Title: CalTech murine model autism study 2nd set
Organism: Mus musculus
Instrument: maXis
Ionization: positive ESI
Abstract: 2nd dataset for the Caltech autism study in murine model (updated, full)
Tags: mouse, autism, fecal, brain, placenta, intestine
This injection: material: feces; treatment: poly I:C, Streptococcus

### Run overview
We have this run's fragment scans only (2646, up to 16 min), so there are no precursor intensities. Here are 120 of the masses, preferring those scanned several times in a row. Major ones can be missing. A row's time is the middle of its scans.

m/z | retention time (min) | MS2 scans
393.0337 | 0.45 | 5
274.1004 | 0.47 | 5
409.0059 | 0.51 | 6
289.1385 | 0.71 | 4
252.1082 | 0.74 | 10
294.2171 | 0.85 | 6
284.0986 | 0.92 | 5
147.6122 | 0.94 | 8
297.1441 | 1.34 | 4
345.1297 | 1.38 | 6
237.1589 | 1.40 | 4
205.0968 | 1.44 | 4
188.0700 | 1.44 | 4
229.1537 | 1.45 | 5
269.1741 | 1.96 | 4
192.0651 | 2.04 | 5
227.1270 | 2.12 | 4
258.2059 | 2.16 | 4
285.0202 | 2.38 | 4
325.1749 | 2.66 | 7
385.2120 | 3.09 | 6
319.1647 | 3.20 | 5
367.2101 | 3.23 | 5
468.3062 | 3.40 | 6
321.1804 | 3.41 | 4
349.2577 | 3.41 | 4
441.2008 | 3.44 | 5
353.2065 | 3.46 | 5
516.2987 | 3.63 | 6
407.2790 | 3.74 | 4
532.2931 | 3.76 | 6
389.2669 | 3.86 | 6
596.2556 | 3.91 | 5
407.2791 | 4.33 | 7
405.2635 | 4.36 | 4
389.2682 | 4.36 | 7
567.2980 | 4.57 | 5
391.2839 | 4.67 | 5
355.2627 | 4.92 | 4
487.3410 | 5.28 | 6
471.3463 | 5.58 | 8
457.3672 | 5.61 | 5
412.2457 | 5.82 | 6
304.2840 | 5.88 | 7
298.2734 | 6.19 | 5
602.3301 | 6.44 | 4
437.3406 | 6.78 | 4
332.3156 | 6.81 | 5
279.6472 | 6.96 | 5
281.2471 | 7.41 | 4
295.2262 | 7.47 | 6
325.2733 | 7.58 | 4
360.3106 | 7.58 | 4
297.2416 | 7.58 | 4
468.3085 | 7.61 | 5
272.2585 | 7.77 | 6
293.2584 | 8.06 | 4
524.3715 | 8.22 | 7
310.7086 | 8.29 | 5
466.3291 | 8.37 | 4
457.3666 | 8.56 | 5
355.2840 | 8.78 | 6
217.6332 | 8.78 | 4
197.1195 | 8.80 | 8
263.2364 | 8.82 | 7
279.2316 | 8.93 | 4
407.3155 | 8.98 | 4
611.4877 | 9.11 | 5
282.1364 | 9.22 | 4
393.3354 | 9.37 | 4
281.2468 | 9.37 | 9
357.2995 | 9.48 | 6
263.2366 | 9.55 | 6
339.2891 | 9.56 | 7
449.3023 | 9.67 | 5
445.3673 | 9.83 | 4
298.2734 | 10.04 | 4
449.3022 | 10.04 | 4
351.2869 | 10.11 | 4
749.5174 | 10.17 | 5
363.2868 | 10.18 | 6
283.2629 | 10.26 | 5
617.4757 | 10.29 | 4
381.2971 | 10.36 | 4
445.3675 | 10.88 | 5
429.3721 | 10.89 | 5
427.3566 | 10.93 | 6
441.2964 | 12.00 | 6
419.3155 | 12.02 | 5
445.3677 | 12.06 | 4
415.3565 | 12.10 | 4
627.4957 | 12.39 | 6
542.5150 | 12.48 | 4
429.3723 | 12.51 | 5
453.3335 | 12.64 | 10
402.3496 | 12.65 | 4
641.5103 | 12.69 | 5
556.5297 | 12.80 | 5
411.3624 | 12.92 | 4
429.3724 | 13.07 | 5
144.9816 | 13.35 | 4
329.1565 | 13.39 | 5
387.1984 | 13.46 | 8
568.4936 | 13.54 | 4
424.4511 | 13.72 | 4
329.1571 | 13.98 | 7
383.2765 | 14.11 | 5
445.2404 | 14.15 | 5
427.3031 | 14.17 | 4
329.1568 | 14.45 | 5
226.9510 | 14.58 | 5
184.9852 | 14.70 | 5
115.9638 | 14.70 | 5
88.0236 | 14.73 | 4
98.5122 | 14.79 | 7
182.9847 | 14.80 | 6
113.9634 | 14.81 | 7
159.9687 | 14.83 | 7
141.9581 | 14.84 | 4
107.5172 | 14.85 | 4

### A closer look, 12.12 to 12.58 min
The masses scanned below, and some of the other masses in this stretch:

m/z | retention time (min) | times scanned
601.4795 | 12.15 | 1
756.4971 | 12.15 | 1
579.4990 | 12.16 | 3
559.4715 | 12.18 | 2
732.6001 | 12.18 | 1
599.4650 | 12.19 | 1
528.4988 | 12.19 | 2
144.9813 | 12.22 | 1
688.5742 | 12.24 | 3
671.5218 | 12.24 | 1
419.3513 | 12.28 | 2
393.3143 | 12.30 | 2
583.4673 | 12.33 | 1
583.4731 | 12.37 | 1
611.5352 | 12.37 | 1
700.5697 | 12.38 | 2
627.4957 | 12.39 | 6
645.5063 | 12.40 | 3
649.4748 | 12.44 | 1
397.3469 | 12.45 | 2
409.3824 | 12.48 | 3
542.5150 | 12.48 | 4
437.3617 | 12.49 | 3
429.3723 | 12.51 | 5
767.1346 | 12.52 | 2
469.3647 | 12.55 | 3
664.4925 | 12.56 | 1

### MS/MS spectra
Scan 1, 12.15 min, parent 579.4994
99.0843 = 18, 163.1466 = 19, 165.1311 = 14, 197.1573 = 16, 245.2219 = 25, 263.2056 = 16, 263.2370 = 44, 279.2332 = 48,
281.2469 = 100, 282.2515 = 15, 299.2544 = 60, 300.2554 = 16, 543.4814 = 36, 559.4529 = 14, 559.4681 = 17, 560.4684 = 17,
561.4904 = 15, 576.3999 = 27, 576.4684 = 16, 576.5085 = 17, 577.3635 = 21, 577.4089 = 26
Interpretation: Losses from the precursor: H2O to 561.4904.

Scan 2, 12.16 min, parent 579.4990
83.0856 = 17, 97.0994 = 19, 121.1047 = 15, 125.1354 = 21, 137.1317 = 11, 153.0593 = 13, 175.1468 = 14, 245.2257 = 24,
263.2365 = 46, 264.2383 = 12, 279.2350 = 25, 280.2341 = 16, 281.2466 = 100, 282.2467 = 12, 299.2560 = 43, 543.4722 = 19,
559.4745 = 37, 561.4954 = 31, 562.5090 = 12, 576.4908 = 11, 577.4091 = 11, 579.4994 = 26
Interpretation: Best ion formula, uncertain: C36H67O5+.

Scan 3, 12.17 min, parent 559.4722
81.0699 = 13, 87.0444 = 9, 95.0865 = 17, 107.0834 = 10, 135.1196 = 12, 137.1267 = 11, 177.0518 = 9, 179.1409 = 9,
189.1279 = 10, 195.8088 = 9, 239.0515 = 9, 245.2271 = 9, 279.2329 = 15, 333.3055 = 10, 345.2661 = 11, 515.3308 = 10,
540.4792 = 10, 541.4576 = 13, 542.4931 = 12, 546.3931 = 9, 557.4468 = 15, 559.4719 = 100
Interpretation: Best ion formula, uncertain: C36H63O4+.

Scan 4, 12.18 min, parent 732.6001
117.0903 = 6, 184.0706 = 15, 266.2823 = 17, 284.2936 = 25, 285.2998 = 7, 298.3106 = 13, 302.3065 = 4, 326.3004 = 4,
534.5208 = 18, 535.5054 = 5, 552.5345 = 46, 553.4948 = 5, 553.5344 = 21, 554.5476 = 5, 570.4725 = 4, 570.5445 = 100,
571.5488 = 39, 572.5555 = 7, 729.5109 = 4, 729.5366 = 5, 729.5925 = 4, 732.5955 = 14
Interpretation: Likely formula C41H81NO9 ([M+H]+, ion C41H82NO9+). Confidence 0.96. Class: Sphingolipids.
Assigned peaks: 732.5955: C41H82NO9+ (precursor); 570.5445: C35H72NO4+; 554.5476: C35H72NO3+; 553.5344: C39H69O+; 553.4948: C38H65O2+; 552.5345: C35H70NO3+; 298.3106: C19H40NO+; 284.2936: C18H38NO+; 117.0903: C6H13O2+

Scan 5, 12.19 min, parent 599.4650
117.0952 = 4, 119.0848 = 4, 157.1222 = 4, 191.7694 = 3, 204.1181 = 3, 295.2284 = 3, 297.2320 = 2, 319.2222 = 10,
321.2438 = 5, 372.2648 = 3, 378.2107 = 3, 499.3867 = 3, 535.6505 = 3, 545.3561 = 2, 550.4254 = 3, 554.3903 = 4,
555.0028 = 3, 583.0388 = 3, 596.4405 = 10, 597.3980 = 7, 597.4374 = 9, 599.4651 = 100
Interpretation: Low-mass fragments fit 157.1222 C9H17O2+, 119.0848 C9H11+.

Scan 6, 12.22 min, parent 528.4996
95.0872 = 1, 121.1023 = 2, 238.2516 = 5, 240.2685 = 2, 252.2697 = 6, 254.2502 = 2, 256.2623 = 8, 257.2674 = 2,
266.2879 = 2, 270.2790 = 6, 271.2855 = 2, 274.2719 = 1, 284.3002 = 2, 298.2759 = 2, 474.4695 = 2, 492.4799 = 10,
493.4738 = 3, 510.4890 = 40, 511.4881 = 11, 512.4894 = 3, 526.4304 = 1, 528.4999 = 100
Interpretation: Likely formula C32H65NO4 ([M+H]+, ion C32H66NO4+). This scan alone may not settle the call. Confidence 0.91.
Assigned peaks: 528.4999: C32H66NO4+ (precursor); 510.4890: C32H64NO3+ (H2O lost); 270.2790: C17H36NO+; 256.2623: C16H34NO+; 240.2685: C16H34N+; 238.2516: C16H32N+

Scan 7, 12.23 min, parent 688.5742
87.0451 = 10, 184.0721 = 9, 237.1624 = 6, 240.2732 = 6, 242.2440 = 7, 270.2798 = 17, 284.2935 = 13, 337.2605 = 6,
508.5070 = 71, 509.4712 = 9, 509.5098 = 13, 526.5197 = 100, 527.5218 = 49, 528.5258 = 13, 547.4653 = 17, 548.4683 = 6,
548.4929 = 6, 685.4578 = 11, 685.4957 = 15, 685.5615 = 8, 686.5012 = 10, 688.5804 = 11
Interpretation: Best ion formula, uncertain: C39H78NO8+. This scan alone may not settle the call. Confidence 0.72.
Assigned peaks: 526.5197: C33H68NO3+; 509.4712: C36H61O+; 508.5070: C33H66NO2+; 284.2935: C18H38NO+; 270.2798: C17H36NO+; 237.1624: C18H21+

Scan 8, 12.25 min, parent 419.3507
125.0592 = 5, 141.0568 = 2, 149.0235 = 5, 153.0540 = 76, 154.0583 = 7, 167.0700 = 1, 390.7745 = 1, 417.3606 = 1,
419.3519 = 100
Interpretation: Likely formula C27H46O3 ([M+H]+, ion C27H47O3+). Confidence 0.91.
Ranked candidates for C27H46O3 [M+H]+: CCCCCCCCCCCCCCCCCCCCC1=CC(=O)C=C(OC)C1=O (in silico) (0.08); COc1c(O)cc(O)cc1CCC(C)CCCC(C)CCCC(C)CCC=C(C)C (0.04); other (0.88)
Assigned peaks: 419.3519: C27H47O3+ (precursor); 153.0540: C8H9O3+; 125.0592: C7H9O2+

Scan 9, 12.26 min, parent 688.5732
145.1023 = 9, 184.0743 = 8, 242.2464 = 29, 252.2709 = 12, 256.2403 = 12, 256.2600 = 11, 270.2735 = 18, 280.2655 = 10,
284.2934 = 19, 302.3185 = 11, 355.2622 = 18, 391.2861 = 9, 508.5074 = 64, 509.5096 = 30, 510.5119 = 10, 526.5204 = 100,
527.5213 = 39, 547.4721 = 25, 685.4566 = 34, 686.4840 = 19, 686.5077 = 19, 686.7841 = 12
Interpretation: Composition C39H78NO8+; not identified further. This scan alone may not settle the call.

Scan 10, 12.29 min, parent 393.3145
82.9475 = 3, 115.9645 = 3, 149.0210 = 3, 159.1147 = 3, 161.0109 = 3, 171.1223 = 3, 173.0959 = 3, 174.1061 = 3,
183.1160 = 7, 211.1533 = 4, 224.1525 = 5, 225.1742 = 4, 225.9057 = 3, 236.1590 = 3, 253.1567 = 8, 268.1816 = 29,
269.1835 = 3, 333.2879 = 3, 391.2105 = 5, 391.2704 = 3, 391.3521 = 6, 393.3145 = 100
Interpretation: Best ion formula, uncertain: C28H41O+.

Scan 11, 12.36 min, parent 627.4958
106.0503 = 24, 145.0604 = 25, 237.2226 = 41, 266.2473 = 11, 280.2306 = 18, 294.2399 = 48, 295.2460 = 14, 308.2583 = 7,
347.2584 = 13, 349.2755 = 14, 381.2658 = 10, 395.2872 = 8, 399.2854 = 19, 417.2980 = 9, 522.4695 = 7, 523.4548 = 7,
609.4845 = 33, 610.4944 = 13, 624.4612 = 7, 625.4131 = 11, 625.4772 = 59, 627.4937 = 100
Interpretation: Best ion formula, uncertain: C35H67N2O7+. This scan alone may not settle the call.

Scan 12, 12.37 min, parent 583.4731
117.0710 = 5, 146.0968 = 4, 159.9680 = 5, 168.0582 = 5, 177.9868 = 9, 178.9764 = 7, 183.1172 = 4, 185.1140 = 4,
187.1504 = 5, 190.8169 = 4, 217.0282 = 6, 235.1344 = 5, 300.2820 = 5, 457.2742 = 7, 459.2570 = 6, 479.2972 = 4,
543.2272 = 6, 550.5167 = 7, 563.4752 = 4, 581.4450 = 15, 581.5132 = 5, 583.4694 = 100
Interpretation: Low-mass fragments fit 146.0968 C10H12N+.

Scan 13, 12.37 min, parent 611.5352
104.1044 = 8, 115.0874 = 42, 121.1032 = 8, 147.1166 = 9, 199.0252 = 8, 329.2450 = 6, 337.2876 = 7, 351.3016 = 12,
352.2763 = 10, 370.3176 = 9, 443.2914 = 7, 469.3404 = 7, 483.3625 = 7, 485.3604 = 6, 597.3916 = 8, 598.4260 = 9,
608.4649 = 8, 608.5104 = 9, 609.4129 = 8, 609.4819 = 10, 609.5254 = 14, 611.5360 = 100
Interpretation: Tentatively NAOrn 15:0/16:0, CCCCCCCCCCCCCCC(=O)OC(CCCCCCCC)CCCCCCC(=O)NC(CCCN)C(=O)O or a related isomer (C36H70N2O5, [M+H]+).

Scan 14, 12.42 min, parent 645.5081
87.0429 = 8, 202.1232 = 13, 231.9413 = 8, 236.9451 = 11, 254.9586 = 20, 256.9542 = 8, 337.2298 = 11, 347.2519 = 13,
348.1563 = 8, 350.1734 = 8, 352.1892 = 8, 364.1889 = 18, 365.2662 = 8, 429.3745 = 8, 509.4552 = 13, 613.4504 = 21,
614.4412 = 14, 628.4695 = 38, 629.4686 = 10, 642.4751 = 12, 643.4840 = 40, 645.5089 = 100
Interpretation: Best ion formula, uncertain: C40H69O6+.

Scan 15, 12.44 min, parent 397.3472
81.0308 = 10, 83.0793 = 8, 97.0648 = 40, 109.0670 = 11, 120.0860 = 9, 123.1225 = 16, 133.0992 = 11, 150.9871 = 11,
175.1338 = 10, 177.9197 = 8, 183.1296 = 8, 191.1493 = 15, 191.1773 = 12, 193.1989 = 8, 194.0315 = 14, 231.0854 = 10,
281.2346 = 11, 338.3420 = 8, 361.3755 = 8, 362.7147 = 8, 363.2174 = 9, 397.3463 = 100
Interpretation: Best ion formula, uncertain: C28H45O+. This scan alone may not settle the call.

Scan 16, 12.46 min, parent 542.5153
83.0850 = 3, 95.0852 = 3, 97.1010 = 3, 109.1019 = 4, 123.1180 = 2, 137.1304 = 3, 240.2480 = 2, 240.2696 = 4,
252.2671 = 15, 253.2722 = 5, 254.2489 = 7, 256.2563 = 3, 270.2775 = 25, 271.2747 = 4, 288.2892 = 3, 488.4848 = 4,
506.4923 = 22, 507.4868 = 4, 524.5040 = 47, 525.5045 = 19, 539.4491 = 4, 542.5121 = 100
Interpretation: Likely formula C33H67NO4 ([M+H]+, ion C33H68NO4+).

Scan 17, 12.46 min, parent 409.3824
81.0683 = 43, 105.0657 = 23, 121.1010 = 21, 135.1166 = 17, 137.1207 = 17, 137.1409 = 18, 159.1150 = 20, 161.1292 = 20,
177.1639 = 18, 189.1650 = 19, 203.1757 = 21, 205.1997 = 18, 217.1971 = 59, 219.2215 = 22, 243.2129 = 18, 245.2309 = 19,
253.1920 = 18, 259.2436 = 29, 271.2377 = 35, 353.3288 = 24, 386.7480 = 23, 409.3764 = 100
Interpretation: Low-mass fragments fit 135.1166 C10H15+, 121.1010 C9H13+, 105.0657 C3H9N2O2+.

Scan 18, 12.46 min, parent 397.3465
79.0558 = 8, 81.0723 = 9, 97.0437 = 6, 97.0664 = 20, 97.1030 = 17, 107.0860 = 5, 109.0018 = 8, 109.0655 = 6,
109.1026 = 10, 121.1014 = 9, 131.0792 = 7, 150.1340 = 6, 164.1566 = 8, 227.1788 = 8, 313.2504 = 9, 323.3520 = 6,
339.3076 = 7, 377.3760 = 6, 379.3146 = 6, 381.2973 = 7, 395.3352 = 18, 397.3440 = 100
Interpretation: Best ion formula, uncertain: C28H45O+. This scan alone may not settle the call.

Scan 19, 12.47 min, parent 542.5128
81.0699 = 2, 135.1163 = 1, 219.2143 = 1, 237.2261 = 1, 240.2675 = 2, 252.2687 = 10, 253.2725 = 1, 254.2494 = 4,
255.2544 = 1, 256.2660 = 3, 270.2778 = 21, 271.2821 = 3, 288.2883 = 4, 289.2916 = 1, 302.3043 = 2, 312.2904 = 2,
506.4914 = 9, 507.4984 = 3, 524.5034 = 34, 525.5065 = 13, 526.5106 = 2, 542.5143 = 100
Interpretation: Likely formula C33H67NO4 ([M+H]+, ion C33H68NO4+). Confidence 0.96. Class: Sphingolipids.
Assigned peaks: 542.5143: C33H68NO4+ (precursor); 524.5034: C33H66NO3+ (H2O lost); 506.4914: C33H64NO2+ (2 H2O lost); 312.2904: C19H38NO2+; 302.3043: C18H40NO2+; 288.2883: C17H38NO2+; 270.2778: C17H36NO+; 252.2687: C17H34N+; 240.2675: C16H34N+; 81.0699: C6H9+

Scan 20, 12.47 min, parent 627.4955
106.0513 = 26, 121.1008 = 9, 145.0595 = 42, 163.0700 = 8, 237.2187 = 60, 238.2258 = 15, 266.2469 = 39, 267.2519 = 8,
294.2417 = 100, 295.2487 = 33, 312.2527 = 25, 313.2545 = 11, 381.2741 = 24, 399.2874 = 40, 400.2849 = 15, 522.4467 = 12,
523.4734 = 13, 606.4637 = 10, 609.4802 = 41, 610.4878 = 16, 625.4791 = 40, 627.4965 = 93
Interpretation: Likely formula C35H66N2O7 ([M+H]+, ion C35H67N2O7+).

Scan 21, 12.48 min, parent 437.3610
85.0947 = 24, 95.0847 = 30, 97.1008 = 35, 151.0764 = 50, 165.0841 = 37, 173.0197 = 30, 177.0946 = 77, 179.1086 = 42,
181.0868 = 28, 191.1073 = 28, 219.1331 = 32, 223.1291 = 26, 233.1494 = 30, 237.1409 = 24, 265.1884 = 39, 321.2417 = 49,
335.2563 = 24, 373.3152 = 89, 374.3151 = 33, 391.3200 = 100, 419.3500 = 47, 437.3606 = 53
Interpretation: Best ion formula, uncertain: C27H49O4+. Some main peaks are unassigned, so the spectrum may be mixed.

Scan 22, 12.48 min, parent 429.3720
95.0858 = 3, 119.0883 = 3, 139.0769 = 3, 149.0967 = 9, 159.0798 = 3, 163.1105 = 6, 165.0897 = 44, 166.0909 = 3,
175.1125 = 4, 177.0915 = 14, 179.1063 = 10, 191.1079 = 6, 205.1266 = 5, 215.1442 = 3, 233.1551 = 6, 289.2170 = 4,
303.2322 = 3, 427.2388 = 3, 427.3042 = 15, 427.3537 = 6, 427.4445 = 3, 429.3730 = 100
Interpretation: Composition C29H49O2+; not identified further.

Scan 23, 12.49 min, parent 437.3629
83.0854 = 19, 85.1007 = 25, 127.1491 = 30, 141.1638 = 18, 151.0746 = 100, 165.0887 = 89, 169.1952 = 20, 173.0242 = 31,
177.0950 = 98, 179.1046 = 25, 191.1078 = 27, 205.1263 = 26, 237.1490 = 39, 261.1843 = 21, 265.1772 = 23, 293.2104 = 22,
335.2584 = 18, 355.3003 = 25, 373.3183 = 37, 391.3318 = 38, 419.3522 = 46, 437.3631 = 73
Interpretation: Losses from the precursor: H2O to 419.3522. Low-mass fragments fit 169.1952 C12H25+, 141.1638 C10H21+, 85.1007 C6H13+, 83.0854 C6H11+.

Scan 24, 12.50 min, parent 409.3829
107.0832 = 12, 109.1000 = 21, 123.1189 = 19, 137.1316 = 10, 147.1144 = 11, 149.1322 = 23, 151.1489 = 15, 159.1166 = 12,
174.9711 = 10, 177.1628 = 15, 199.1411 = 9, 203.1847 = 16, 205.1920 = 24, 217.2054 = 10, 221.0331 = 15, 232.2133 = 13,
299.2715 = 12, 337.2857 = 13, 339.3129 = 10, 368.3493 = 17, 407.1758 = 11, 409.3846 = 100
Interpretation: Best ion formula, uncertain: C30H49+. This scan alone may not settle the call.

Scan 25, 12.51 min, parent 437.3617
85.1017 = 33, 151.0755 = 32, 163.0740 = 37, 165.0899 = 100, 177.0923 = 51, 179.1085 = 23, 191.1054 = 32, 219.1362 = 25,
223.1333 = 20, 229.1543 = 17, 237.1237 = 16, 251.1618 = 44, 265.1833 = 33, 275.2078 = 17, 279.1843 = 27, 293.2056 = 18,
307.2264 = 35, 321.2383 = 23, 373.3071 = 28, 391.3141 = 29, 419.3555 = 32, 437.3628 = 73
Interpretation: Best ion formula, uncertain: C27H49O4+.

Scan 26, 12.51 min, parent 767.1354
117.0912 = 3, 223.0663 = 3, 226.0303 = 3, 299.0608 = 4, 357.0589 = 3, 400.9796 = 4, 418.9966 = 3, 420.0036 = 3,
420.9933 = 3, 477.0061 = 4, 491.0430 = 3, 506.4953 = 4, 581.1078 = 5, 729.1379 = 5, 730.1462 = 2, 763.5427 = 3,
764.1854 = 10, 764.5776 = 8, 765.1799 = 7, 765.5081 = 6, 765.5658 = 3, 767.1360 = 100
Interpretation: Low-mass fragments fit 117.0912 C6H13O2+.

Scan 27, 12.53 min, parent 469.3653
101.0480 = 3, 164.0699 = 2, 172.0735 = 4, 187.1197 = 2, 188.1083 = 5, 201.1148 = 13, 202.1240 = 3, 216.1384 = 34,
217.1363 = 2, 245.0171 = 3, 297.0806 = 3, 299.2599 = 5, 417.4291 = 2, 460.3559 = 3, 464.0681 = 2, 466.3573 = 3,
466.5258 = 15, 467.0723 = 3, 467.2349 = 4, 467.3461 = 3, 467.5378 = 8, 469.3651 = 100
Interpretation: Not annotated.

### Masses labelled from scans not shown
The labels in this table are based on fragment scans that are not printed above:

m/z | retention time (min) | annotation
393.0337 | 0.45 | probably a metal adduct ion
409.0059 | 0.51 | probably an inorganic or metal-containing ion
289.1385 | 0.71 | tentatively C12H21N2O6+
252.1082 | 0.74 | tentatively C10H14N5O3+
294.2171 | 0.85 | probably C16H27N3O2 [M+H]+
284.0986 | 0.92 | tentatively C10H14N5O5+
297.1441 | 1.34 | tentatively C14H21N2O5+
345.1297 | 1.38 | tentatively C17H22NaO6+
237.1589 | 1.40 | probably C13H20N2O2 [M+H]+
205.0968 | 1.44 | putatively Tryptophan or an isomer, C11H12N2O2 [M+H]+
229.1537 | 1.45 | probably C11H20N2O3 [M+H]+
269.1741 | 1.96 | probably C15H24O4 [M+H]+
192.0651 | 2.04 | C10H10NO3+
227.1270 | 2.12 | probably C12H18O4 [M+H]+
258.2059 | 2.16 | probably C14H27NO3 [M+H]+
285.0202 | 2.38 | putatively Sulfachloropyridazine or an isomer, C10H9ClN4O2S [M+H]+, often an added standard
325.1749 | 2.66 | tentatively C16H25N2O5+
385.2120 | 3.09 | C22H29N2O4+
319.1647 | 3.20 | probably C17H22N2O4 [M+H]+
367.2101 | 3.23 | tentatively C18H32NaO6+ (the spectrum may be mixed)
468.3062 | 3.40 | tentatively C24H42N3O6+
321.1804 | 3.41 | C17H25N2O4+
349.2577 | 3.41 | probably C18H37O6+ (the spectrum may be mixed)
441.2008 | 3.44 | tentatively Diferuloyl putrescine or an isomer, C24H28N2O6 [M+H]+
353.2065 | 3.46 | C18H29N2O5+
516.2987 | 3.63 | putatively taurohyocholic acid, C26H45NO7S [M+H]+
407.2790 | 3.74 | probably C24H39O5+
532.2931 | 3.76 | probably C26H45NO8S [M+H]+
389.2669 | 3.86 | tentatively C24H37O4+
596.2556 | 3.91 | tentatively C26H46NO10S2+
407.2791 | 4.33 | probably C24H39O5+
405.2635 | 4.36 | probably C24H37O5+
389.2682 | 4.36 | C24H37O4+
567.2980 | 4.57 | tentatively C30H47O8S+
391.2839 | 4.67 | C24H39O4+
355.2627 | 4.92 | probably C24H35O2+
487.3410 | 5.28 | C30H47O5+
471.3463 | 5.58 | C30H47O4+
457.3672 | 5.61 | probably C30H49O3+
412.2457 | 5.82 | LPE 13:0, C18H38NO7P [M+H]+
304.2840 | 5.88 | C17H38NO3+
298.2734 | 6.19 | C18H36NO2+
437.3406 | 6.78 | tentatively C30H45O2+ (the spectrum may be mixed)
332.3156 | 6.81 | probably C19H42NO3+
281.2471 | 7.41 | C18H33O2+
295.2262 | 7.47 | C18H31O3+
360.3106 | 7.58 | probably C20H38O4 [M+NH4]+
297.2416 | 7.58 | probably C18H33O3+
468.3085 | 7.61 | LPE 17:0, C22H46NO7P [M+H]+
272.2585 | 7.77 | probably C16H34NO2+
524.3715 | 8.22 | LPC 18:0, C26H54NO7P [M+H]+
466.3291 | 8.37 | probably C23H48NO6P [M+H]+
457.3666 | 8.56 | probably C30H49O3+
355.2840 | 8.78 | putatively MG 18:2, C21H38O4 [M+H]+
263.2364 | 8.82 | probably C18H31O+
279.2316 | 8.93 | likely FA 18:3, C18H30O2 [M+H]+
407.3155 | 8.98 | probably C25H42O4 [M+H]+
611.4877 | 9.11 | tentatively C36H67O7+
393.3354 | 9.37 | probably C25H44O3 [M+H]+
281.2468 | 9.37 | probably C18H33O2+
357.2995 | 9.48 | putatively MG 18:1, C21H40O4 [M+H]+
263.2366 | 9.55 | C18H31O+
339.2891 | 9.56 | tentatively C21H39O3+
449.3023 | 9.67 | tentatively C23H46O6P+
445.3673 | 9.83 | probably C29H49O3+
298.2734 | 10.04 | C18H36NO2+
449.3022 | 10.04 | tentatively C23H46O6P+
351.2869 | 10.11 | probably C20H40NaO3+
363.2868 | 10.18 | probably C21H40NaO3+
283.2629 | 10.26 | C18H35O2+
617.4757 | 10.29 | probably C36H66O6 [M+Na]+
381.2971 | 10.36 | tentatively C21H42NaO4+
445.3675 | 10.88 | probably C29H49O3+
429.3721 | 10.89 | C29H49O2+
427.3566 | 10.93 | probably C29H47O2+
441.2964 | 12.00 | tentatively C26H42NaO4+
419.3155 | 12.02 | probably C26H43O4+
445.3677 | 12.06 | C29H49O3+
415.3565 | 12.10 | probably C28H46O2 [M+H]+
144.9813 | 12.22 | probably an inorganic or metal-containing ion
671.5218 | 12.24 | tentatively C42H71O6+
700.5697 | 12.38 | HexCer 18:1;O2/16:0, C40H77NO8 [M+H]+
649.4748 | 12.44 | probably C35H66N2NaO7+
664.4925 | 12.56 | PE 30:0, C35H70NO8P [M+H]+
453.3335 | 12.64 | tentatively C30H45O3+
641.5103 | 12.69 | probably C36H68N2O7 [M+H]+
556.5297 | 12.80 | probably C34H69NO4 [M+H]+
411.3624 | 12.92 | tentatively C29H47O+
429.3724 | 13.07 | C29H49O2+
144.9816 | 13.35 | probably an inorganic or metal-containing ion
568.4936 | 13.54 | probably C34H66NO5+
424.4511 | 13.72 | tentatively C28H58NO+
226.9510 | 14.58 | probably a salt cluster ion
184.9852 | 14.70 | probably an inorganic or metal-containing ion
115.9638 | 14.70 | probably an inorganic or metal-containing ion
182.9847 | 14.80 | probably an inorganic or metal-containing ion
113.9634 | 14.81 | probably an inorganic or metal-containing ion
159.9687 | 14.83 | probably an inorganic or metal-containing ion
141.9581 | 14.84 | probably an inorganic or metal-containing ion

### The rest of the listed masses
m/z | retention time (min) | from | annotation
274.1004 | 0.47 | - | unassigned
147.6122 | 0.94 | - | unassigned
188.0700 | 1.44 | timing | probably [M+H-NH3]+ of the molecule that gives 205.0968 (putatively Tryptophan or an isomer)
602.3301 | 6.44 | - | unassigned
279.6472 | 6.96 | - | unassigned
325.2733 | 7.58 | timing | probably [M+H-H2O]+ of the molecule that gives 360.3106 (C20H38O4)
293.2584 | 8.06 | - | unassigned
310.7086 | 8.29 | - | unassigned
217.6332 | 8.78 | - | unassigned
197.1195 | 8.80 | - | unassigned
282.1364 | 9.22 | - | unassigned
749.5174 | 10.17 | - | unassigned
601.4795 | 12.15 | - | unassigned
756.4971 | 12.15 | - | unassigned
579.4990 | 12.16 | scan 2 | tentatively C36H67O5+
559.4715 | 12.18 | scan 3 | tentatively C36H63O4+
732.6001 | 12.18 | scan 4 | probably C41H81NO9 [M+H]+
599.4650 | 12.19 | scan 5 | unassigned
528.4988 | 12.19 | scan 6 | probably C32H65NO4 [M+H]+
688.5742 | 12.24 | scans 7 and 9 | tentatively C39H78NO8+
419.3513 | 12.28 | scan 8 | probably C27H46O3 [M+H]+
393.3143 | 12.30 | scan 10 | tentatively C28H41O+
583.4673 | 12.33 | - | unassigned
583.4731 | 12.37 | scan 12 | unassigned
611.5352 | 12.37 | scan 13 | tentatively NAOrn 15:0/16:0 or an isomer, C36H70N2O5 [M+H]+
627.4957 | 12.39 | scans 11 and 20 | probably C35H66N2O7 [M+H]+
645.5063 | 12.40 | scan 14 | tentatively C40H69O6+
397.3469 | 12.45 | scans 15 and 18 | tentatively C28H45O+
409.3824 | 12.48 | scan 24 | tentatively C30H49+
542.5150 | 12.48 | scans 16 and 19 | probably C33H67NO4 [M+H]+
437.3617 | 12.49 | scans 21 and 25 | tentatively C27H49O4+ (the spectrum may be mixed)
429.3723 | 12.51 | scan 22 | probably C29H49O2+
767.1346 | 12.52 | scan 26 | unassigned
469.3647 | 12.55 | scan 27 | unassigned
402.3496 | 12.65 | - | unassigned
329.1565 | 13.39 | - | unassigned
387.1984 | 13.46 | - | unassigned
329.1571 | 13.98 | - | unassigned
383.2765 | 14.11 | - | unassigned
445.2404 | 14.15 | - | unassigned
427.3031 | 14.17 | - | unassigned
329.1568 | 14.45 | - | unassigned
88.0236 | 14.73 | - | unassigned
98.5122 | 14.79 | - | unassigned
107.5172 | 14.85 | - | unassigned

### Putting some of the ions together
- At 1.44 min, 2 masses probably come from one molecule, putatively Tryptophan or an isomer (C11H12N2O2): 205.0968 [M+H]+ and 188.0700 [M+H-NH3]+.
- At 7.58 min, 2 masses probably come from one molecule, C20H38O4: 360.3106 [M+NH4]+ and 325.2733 [M+H-H2O]+.